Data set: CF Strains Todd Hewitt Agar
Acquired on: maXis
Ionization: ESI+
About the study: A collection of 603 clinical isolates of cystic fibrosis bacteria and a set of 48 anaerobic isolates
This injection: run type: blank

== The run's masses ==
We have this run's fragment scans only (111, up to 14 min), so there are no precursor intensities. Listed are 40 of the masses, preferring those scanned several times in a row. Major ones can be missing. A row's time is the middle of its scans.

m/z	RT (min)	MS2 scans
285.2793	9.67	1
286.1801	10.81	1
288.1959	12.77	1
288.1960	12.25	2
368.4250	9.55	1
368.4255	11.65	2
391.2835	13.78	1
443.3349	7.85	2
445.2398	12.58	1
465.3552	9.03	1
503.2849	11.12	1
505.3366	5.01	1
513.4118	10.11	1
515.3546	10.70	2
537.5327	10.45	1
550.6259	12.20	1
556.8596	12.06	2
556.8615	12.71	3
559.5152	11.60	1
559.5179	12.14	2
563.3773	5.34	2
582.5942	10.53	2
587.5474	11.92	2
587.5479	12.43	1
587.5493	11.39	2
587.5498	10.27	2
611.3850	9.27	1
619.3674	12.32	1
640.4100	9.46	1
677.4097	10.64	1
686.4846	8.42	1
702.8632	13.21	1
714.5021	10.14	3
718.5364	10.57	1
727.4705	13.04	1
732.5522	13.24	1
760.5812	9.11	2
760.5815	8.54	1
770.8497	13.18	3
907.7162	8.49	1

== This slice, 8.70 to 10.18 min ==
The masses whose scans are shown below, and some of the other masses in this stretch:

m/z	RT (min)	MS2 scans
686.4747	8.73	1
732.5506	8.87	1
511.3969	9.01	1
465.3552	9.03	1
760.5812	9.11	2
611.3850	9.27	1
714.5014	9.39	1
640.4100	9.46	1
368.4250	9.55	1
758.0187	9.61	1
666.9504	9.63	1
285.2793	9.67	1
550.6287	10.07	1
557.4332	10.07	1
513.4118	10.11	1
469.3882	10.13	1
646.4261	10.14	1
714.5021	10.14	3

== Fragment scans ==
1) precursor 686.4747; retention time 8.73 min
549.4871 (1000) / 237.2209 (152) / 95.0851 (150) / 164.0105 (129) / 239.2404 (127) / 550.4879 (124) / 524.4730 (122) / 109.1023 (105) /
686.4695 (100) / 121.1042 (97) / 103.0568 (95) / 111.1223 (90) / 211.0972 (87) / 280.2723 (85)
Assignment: Tentative composition C37H69NO8P+. Estimated probability 0.90. Class: Glycerophospholipids.
Peak assignments:
686.4695: C37H69NO8P+ precursor
549.4871: C35H65O4+
237.2209: C16H29O+
211.0972: C11H15O4+
164.0105: C4H7NO4P+
95.0851: C7H11+

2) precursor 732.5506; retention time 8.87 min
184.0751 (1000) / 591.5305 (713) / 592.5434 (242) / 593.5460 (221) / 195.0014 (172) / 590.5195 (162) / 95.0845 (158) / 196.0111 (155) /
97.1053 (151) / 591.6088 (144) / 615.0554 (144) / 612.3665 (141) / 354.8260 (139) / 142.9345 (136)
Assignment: Tentative composition C40H79NO8P+. Estimated probability 0.82. Class: Glycerophospholipids.
Peak assignments:
593.5460: C38H73O4+
592.5434: C34H75NO4P+
591.5305: C38H71O4+
184.0751: C12H10NO+
95.0845: C7H11+

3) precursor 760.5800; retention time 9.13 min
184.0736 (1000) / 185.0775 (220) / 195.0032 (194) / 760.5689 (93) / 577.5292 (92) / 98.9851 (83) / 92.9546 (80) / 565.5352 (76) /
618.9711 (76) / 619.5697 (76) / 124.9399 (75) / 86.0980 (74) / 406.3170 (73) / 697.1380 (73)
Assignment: Ion C42H83NO8P+, likely [M+H]+ of C42H82NO8P; structure open. Estimated probability 0.75. Class: Glycerophospholipids.
Peak assignments:
565.5352: C40H69O+
195.0032: C5H8O6P+
98.9851: H4O4P+

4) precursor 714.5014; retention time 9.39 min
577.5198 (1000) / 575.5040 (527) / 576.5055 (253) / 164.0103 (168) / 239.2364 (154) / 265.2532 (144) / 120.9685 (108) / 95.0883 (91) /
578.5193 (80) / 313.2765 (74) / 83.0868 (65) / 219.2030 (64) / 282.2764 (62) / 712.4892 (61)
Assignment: Ion C37H74NNaO8P+, likely [M+Na]+ of C37H74NO8P; structure open. A better scan would help confirm this. Estimated probability 0.74.
Peak assignments:
282.2764: C18H36NO+
265.2532: C18H33O+
239.2364: C16H31O+
120.9685: C2H2O4P+

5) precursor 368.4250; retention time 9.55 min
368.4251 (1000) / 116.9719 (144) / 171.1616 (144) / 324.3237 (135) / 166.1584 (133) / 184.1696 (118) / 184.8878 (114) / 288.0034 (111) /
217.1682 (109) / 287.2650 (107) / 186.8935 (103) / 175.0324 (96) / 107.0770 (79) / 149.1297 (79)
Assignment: Tentative composition C25H54N+. A better scan would help confirm this.

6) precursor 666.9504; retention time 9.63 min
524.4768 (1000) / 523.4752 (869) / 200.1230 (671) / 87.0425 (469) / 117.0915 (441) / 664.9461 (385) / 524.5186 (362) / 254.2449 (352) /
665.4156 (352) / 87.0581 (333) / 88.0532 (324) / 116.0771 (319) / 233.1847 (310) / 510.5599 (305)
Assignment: Small ions: 117.0915 C6H13O2+, 87.0425 C4H7O2+.

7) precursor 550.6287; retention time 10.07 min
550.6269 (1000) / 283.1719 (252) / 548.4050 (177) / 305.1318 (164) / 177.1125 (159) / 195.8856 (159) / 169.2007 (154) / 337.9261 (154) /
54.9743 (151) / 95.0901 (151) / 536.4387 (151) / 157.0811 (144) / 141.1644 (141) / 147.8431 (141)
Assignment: Tentative composition C38H80N+. Some main peaks are unassigned, so the spectrum may be mixed.

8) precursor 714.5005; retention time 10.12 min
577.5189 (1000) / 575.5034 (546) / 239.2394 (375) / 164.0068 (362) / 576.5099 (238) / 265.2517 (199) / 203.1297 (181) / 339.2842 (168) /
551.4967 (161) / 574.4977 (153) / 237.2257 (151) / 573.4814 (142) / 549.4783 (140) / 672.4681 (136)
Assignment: A weak lead: PE 32:0, C37H74NO8P, [M+Na]+. This ion alone may not settle the call. Estimated probability 0.63.
Peak assignments:
576.5099: C33H71NO4P+
573.4814: C35H66NaO4+
339.2842: C19H40NaO3+
265.2517: C18H33O+
164.0068: C2H8NNaO4P+

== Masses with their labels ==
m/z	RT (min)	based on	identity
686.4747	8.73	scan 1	tentatively C37H69NO8P+
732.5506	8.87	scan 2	tentatively C40H79NO8P+
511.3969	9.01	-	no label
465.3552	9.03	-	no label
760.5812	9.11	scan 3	probably C42H82NO8P [M+H]+
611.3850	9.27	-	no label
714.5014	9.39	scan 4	probably C37H74NO8P [M+Na]+
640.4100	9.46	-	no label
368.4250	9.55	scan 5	tentatively C25H54N+
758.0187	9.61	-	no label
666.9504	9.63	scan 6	no label
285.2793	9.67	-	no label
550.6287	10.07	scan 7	tentatively C38H80N+ (the spectrum may be mixed)
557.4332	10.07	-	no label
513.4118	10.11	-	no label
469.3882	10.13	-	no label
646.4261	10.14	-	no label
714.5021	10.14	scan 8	tentatively PE 32:0, C37H74NO8P [M+Na]+